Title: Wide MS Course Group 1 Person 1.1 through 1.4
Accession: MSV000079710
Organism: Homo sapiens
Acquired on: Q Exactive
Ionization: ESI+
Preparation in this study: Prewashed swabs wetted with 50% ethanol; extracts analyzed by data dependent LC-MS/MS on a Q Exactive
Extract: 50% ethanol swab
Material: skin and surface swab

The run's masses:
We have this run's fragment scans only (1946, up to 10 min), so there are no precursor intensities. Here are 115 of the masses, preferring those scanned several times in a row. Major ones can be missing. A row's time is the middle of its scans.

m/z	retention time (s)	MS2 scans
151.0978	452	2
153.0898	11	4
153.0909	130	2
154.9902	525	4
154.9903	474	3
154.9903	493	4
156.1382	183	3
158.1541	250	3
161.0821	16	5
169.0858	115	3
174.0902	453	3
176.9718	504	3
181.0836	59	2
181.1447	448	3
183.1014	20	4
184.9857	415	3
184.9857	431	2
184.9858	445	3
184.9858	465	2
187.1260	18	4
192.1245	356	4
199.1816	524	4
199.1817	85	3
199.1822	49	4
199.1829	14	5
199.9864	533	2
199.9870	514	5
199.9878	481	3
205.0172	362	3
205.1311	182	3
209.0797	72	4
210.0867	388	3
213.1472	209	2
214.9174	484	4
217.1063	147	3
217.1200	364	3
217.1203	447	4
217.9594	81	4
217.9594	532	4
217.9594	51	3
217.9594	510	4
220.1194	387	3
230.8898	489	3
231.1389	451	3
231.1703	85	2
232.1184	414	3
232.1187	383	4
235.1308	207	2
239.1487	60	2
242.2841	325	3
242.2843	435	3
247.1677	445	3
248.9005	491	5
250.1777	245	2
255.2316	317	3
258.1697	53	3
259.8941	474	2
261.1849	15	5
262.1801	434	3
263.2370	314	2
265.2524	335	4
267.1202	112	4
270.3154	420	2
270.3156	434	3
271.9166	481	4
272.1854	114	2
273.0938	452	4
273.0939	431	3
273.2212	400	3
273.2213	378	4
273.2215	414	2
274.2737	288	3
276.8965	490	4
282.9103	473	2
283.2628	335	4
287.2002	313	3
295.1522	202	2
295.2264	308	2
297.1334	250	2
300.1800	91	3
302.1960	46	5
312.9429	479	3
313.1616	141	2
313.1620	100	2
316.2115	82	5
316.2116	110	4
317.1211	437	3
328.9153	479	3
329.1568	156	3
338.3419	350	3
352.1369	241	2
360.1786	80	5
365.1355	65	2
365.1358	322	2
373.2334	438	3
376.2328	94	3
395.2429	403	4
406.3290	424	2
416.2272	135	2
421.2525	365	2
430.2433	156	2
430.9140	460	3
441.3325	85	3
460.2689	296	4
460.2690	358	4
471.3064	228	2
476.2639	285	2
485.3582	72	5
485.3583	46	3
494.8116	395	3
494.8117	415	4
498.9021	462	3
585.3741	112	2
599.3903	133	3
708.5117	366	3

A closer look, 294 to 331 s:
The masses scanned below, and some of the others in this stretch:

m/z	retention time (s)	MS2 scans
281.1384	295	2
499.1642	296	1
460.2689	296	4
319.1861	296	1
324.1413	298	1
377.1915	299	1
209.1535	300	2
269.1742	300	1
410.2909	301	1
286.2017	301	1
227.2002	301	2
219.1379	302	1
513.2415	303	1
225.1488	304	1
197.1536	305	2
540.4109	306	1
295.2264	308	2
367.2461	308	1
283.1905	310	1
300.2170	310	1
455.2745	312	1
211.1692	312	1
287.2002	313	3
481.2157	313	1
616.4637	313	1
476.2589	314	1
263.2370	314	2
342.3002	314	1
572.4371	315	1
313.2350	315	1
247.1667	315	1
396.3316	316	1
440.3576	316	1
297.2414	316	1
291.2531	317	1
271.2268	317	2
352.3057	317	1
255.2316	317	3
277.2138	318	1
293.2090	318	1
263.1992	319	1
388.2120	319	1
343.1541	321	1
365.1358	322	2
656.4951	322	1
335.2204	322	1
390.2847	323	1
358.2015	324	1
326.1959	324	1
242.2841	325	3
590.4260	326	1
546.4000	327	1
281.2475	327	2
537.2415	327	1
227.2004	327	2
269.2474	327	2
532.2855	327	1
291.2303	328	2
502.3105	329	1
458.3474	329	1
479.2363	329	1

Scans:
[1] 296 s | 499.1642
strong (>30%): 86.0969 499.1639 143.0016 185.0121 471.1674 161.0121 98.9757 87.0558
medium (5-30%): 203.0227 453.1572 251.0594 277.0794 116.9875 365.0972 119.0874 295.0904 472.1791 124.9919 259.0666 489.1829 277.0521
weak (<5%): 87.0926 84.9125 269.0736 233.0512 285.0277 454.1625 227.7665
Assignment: Small ions: 87.0558 C3H7N2O+, 86.0969 C5H12N+. Possible markers: 86.0969 (leucine or isoleucine immonium). Formula: undetermined. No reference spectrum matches.

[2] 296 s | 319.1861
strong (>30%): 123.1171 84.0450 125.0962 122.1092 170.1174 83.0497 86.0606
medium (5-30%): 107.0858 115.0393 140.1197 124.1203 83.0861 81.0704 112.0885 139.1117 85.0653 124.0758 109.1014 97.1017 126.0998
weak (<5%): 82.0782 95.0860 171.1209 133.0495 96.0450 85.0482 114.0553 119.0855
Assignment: Likely formula C14H23NO6 ([M+NH4]+, ion C14H27N2O6+). (p = 0.89). Class: Fatty Acyls. Another ion of the same compound would help confirm this.
Assigned peaks: 81.0704 = C6H9+; 83.0497 = C5H7O+; 83.0861 = C6H11+; 84.0450 = C4H6NO+; 85.0653 = C5H9O+; 86.0606 = C4H8NO+; 95.0860 = C7H11+; 97.1017 = C7H13+; 107.0858 = C8H11+; 109.1014 = C8H13+; 115.0393 = C5H7O3+; 123.1171 = C9H15+; 124.0758 = C7H10NO+; 125.0962 = C8H13O+; 139.1117 = C9H15O+; 170.1174 = C9H16NO2+

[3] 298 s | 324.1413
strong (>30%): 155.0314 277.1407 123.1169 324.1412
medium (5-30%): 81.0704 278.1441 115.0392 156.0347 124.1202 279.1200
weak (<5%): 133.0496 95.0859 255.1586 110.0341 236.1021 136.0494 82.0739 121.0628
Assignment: Appears at about the same time as scan 2, and the two masses fit one molecule, C14H23NO6, as [M+NH4]+ there and [M+Na]+ here. The ion is then C14H23NNaO6+.
Assigned peaks: 81.0704 = C6H9+; 115.0392 = C5H7O3+; 123.1169 = C9H15+; 155.0314 = C5H8NaO4+; 279.1200 = C13H20NaO5+ (CH3NO lost); 324.1412 = C14H23NNaO6+ (precursor)

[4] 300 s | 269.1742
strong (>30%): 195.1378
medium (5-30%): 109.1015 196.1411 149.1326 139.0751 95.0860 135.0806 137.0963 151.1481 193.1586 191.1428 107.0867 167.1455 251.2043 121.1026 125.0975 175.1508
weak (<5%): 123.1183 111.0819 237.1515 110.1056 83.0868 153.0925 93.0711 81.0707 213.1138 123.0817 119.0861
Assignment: Likely formula C15H24O4 ([M+H]+, ion C15H25O4+). (p = 0.90).
Assigned peaks: 93.0711 = C7H9+; 95.0860 = C7H11+; 107.0867 = C8H11+; 109.1015 = C8H13+; 135.0806 = C9H11O+; 137.0963 = C9H13O+; 139.0751 = C8H11O2+; 149.1326 = C11H17+; 151.1481 = C11H19+; 191.1428 = C13H19O+ (C2H6O3 lost); 193.1586 = C13H21O+ (C2H4O3 lost); 195.1378 = C12H19O2+ (C3H6O2 lost)

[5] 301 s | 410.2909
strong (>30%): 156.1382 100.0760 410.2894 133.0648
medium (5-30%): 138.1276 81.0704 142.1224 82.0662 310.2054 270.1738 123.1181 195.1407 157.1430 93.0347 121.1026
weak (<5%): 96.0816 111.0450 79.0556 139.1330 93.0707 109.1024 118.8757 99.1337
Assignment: Ranked ion formulas (unconfirmed): C23H40NO5+, score 0.56. Assuming C23H40NO5+: peaks explained: 156.1382 C9H18NO+, 142.1224 C8H16NO+, 138.1276 C9H16N+, 133.0648 C9H9O+, 123.1181 C9H15+, 100.0760 C5H10NO+, 93.0347 C6H5O+, 82.0662 C5H8N+, 81.0704 C6H9+. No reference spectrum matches.

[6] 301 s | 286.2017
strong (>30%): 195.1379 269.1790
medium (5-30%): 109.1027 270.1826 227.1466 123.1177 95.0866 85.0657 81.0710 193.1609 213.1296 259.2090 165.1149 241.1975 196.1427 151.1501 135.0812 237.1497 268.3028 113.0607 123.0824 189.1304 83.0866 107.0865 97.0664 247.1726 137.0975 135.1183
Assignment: Comes out with scan 4, and the two masses fit one molecule, C15H24O4, as [M+H]+ there and [M+NH4]+ here. Without that clue: Neutral losses: C3H9NO2 to 195.1379. Small ions: 123.1177 C9H15+, 85.0657 C5H9O+. Formula: undetermined. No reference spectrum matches.

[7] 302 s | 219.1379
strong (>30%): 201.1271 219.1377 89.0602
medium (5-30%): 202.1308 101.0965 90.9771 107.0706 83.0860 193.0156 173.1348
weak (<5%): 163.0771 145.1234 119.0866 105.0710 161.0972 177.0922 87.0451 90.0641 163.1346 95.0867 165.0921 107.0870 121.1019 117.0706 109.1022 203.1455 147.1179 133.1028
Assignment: The ion is C14H19O2+. (p = 0.99).
Assigned peaks: 83.0860 = C6H11+; 101.0965 = C6H13O+; 201.1271 = C14H17O+ (H2O lost); 219.1377 = C14H19O2+ (precursor)

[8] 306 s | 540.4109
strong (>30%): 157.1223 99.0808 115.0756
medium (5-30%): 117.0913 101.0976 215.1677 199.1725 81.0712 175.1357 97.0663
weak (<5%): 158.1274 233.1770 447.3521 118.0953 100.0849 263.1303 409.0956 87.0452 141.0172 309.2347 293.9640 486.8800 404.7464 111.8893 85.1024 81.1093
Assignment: Likely formula C27H54O9 ([M+NH4]+, ion C27H58NO9+). (p = 0.96). Class: Organooxygen compounds.
Possible structures for C27H54O9 [M+NH4]+ (probability): C=CCOCC(C)OCC(C)OCC(C)OCC(C)OCC(C)OCC(C)OCC(C)OCC(C)O (in silico) (0.20); other (0.80)
Assigned peaks: 99.0808 = C6H11O+; 115.0756 = C6H11O2+; 117.0913 = C6H13O2+; 157.1223 = C9H17O2+; 215.1677 = C15H21N+•

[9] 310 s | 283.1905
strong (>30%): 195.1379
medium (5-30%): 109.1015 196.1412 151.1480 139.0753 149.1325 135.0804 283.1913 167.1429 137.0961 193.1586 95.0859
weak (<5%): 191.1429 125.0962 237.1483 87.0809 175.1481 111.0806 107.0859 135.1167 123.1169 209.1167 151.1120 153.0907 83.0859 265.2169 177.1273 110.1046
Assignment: Likely formula C16H26O4 ([M+H]+, ion C16H27O4+). (p = 0.95).
Assigned peaks: 95.0859 = C7H11+; 109.1015 = C8H13+; 125.0962 = C8H13O+; 135.0804 = C9H11O+; 137.0961 = C9H13O+; 139.0753 = C8H11O2+; 149.1325 = C11H17+; 151.1480 = C11H19+; 167.1429 = C11H19O+; 191.1429 = C13H19O+ (C3H8O3 lost); 193.1586 = C13H21O+ (C3H6O3 lost); 195.1379 = C12H19O2+ (C4H8O2 lost); 237.1483 = C14H21O3+ (C2H6O lost); 283.1913 = C16H27O4+ (precursor)

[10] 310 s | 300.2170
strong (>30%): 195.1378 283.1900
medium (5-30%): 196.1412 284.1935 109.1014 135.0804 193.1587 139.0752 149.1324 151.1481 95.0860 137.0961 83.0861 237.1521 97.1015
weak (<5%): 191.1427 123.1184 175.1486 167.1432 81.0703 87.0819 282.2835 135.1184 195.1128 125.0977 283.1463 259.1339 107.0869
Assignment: Appears at about the same time as scan 9, and together they fit one molecule, C16H26O4, as [M+H]+ there and [M+NH4]+ here. So this ion is probably C16H30NO4+.
Assigned peaks: 83.0861 = C6H11+; 95.0860 = C7H11+; 97.1015 = C7H13+; 109.1014 = C8H13+; 135.0804 = C9H11O+; 137.0961 = C9H13O+; 139.0752 = C8H11O2+; 149.1324 = C11H17+; 151.1481 = C11H19+; 175.1486 = C13H19+; 191.1427 = C13H19O+; 193.1587 = C13H21O+; 195.1378 = C12H19O2+

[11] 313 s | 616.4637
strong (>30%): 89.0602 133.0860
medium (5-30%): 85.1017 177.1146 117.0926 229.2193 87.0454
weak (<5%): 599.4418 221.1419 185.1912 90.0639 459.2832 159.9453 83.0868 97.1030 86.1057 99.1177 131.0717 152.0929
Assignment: Likely formula C30H62O11 ([M+NH4]+, ion C30H66NO11+). (p = 0.96). Class: Organooxygen compounds.
Possible structures for C30H62O11 [M+NH4]+ (probability): CCCCCCCCCCOCCOCCOCCOCCOCCOCCOCCOCCOCCOCCO (0.46); other (0.54)
Assigned peaks: 85.1017 = C6H13+; 89.0602 = C4H9O2+; 133.0860 = C6H13O3+; 177.1146 = C11H15NO+•

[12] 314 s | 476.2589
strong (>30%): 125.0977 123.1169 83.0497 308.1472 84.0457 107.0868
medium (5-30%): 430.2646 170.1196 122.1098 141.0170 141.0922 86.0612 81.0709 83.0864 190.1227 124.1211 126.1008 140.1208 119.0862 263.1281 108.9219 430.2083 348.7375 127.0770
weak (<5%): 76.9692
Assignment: Ion formula probably C21H38N3O9+. Another ion of the same compound would help confirm this. (p = 0.77).
Assigned peaks: 81.0709 = C6H9+; 83.0497 = C5H7O+; 83.0864 = C6H11+; 86.0612 = C4H8NO+; 107.0868 = C8H11+; 119.0862 = C9H11+; 123.1169 = C9H15+; 141.0170 = C4H3N3O3+•; 141.0922 = C8H13O2+; 190.1227 = C12H16NO+; 430.2083 = C20H32NO9+ (CH6N2 lost)

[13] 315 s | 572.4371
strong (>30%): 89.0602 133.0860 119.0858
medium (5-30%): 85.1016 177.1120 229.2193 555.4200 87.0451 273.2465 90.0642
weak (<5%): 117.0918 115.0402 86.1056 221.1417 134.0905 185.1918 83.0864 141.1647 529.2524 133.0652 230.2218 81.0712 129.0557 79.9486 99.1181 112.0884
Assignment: Likely formula C28H58O10 ([M+NH4]+, ion C28H62NO10+). (p = 0.94). Class: Organooxygen compounds.
Possible structures for C28H58O10 [M+NH4]+ (probability): CCCCCCCCCCOCCOCCOCCOCCOCCOCCOCCOCCOCCO (0.53); CC(C)CCCCCCCOCCOCCOCCOCCOCCOCCOCCOCCOCCO (0.04); other (0.43)
Assigned peaks: 85.1016 = C6H13+; 87.0451 = C4H7O2+; 89.0602 = C4H9O2+; 119.0858 = C9H11+; 133.0860 = C6H13O3+; 177.1120 = C8H17O4+

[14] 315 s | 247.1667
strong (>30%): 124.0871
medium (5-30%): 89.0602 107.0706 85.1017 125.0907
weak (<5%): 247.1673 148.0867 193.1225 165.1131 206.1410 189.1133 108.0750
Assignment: The ion is C12H19N6+. (p = 0.99).
Assigned peaks: 85.1017 = C6H13+; 124.0871 = C6H10N3+; 247.1673 = C12H19N6+ (precursor)

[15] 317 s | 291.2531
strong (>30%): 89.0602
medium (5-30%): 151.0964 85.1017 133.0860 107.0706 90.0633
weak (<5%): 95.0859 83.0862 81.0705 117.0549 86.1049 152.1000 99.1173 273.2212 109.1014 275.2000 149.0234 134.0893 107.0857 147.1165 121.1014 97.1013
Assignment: Likely formula C16H34O4 ([M+H]+, ion C16H35O4+). (p = 0.99). Class: Organooxygen compounds.
Assigned peaks: 85.1017 = C6H13+; 107.0706 = C4H11O3+; 151.0964 = C6H15O4+

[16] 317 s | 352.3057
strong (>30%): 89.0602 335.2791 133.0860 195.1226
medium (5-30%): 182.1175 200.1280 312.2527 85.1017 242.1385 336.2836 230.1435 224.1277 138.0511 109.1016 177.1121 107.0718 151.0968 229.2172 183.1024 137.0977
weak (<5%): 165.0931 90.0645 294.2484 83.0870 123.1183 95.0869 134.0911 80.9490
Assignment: Likely formula C18H38O5 ([M+NH4]+, ion C18H42NO5+). (p = 0.92). Class: Organooxygen compounds.
Possible structures for C18H38O5 [M+NH4]+ (probability): 2-[2-[2-(2-decoxyethoxy)ethoxy]ethoxy]ethanol, CCCCCCCCCCOCCOCCOCCOCCO (0.37); 2-[2-[2-[2-(8-methylnonoxy)ethoxy]ethoxy]ethoxy]ethanol, CC(C)CCCCCCCOCCOCCOCCOCCO (0.05); other (0.58)
Assigned peaks: 85.1017 = C6H13+; 109.1016 = C8H13+; 151.0968 = C6H15O4+; 195.1226 = C8H19O5+; 335.2791 = C18H39O5+ (NH3 lost)

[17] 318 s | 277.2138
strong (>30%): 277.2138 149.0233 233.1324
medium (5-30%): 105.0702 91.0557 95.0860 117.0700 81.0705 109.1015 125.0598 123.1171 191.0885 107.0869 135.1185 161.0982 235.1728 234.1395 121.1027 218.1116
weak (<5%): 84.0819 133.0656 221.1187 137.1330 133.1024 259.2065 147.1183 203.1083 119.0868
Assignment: The ion is C16H30NaO2+. Another ion of the same compound would help confirm this.

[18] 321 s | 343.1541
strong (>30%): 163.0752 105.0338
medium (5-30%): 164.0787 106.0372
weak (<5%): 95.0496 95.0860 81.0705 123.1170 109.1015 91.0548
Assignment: The ion is C20H23O5+. (p = 1.00). Class: Benzene and substituted derivatives.
Assigned peaks: 105.0338 = C7H5O+; 163.0752 = C10H11O2+

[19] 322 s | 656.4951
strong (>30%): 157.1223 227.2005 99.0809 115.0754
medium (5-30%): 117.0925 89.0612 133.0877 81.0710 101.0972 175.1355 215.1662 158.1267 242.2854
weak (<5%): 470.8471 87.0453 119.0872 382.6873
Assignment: Likely formula C33H66O11 ([M+NH4]+, ion C33H70NO11+). (p = 0.84). Class: Organooxygen compounds.
Possible structures for C33H66O11 [M+NH4]+ (probability): C=CCOCC(C)OCC(C)OCC(C)OCC(C)OCC(C)OCC(C)OCC(C)OCC(C)OCC(C)OCC(C)O (in silico) (0.15); C=CCOC(C)COC(C)COC(C)COC(C)COC(C)COC(C)COC(C)COC(C)COC(C)COC(C)CO (in silico) (0.05); other (0.80)
Assigned peaks: 81.0710 = C6H9+; 99.0809 = C6H11O+; 101.0972 = C6H13O+; 115.0754 = C6H11O2+; 157.1223 = C9H17O2+; 227.2005 = C14H27O2+; 242.2854 = C16H36N+

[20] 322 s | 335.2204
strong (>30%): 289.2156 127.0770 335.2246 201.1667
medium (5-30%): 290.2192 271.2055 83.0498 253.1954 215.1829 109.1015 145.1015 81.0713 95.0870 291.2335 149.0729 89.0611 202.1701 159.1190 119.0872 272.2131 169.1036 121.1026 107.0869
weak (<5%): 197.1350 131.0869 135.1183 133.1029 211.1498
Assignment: Ion formula probably C20H31O4+. The call may need more than this one scan.

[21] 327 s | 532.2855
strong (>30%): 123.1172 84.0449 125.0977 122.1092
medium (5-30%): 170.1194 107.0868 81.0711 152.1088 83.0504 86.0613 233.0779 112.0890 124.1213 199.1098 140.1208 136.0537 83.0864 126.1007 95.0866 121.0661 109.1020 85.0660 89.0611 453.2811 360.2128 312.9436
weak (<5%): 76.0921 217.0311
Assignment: Small ions: 123.1172 C9H15+, 109.1020 C8H13+, 84.0449 C4H6NO+, 83.0864 C6H11+. Possible markers: 84.0449 (glutamate or glutamine fragment). Formula: undetermined. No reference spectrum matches.

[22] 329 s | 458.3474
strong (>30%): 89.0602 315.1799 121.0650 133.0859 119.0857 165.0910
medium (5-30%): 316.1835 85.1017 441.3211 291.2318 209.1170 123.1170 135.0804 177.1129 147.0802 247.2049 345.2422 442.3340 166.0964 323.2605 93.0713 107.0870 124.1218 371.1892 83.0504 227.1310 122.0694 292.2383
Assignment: The ion is C25H48NO6+. (p = 1.00). Class: Benzene and substituted derivatives.
Assigned peaks: 83.0504 = C5H7O+; 85.1017 = C6H13+; 119.0857 = C9H11+; 121.0650 = C8H9O+; 123.1170 = C9H15+; 135.0804 = C9H11O+; 147.0802 = C10H11O+; 165.0910 = C10H13O2+; 209.1170 = C12H17O3+; 315.1799 = C16H27O6+; 345.2422 = C22H33O3+; 441.3211 = C25H45O6+ (NH3 lost)

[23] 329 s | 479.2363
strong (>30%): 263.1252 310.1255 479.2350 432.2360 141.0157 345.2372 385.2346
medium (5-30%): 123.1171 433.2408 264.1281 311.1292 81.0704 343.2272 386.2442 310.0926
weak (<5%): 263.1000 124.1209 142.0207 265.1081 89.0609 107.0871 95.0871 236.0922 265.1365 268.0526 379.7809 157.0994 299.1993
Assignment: Likely formula C22H36N2O8 ([M+Na]+, ion C22H36N2NaO8+). (p = 0.90). Class: Prenol lipids.
Assigned peaks: 81.0704 = C6H9+; 123.1171 = C9H15+; 141.0157 = C4H6NaO4+; 310.0926 = C14H16NO7+; 385.2346 = C19H33N2O6+ (C3H3NaO2 lost); 479.2350 = C22H36N2NaO8+ (precursor)

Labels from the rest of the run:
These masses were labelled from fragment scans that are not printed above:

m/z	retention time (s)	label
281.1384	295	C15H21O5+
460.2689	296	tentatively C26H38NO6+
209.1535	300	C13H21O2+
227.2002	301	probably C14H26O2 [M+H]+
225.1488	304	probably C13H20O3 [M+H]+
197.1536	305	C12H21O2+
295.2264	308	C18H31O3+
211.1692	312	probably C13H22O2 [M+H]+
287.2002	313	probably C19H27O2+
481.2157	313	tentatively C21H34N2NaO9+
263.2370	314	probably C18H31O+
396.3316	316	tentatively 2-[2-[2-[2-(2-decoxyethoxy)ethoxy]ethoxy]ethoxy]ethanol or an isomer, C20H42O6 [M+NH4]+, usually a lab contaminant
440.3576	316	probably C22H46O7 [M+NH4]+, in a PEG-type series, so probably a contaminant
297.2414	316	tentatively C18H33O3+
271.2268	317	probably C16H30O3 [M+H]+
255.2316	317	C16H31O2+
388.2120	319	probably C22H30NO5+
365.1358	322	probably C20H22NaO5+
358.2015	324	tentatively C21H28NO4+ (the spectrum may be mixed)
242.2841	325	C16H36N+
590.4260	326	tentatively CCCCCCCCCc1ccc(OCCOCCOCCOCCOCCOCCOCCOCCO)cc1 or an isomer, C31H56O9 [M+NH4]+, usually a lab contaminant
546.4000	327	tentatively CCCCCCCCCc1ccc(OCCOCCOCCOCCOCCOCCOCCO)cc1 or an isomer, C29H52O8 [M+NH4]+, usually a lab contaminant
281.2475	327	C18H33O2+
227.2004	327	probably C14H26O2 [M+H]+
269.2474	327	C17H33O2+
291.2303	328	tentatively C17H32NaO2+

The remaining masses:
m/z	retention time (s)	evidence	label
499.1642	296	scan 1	unknown
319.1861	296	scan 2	probably C14H23NO6 [M+NH4]+
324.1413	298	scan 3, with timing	probably [M+Na]+ of the molecule that gives 319.1861 (C14H23NO6)
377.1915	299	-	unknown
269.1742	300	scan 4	probably C15H24O4 [M+H]+
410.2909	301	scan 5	unknown
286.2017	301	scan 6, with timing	probably [M+NH4]+ of the molecule that gives 269.1742 (C15H24O4)
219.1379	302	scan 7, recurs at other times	C14H19O2+ (perhaps background, or a peak's tail)
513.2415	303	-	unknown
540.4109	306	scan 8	probably C27H54O9 [M+NH4]+
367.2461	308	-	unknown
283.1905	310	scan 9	probably C16H26O4 [M+H]+
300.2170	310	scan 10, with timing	probably [M+NH4]+ of the molecule that gives 283.1905 (C16H26O4)
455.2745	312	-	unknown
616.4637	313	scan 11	probably C30H62O11 [M+NH4]+, in a PEG-type series, so probably a contaminant
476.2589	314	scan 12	tentatively C21H38N3O9+
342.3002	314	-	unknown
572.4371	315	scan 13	probably C28H58O10 [M+NH4]+, in a PEG-type series, so probably a contaminant
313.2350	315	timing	probably [M+Na]+ of the molecule that gives 291.2531 (C16H34O4)
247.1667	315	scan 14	C12H19N6+
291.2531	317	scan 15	probably C16H34O4 [M+H]+
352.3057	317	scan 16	probably C18H38O5 [M+NH4]+, in a PEG-type series, so probably a contaminant
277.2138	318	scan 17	probably C16H30NaO2+
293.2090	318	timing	probably [M+Na]+ of the molecule that gives 271.2268 (C16H30O3)
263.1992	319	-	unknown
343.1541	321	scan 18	C20H23O5+
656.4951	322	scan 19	probably C33H66O11 [M+NH4]+
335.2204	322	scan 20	tentatively C20H31O4+
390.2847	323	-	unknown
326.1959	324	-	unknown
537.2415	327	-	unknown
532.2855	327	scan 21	unknown
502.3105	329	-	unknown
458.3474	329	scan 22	C25H48NO6+, in a PEG-type series, so probably a contaminant
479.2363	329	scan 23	probably C22H36N2O8 [M+Na]+

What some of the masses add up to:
- At 296 s, 2 masses probably come from one molecule, C14H23NO6: 319.1861 [M+NH4]+ and 324.1413 [M+Na]+.
- At 300 s, 2 masses probably come from one molecule, C15H24O4: 269.1742 [M+H]+ and 286.2017 [M+NH4]+.
- At 310 s, 2 masses probably come from one molecule, C16H26O4: 283.1905 [M+H]+ and 300.2170 [M+NH4]+.
- At 317 s, 2 masses probably come from one molecule, C16H34O4: 291.2531 [M+H]+ and 313.2350 [M+Na]+.
- At 317 s, 2 masses probably come from one molecule, C16H30O3: 271.2268 [M+H]+ and 293.2090 [M+Na]+.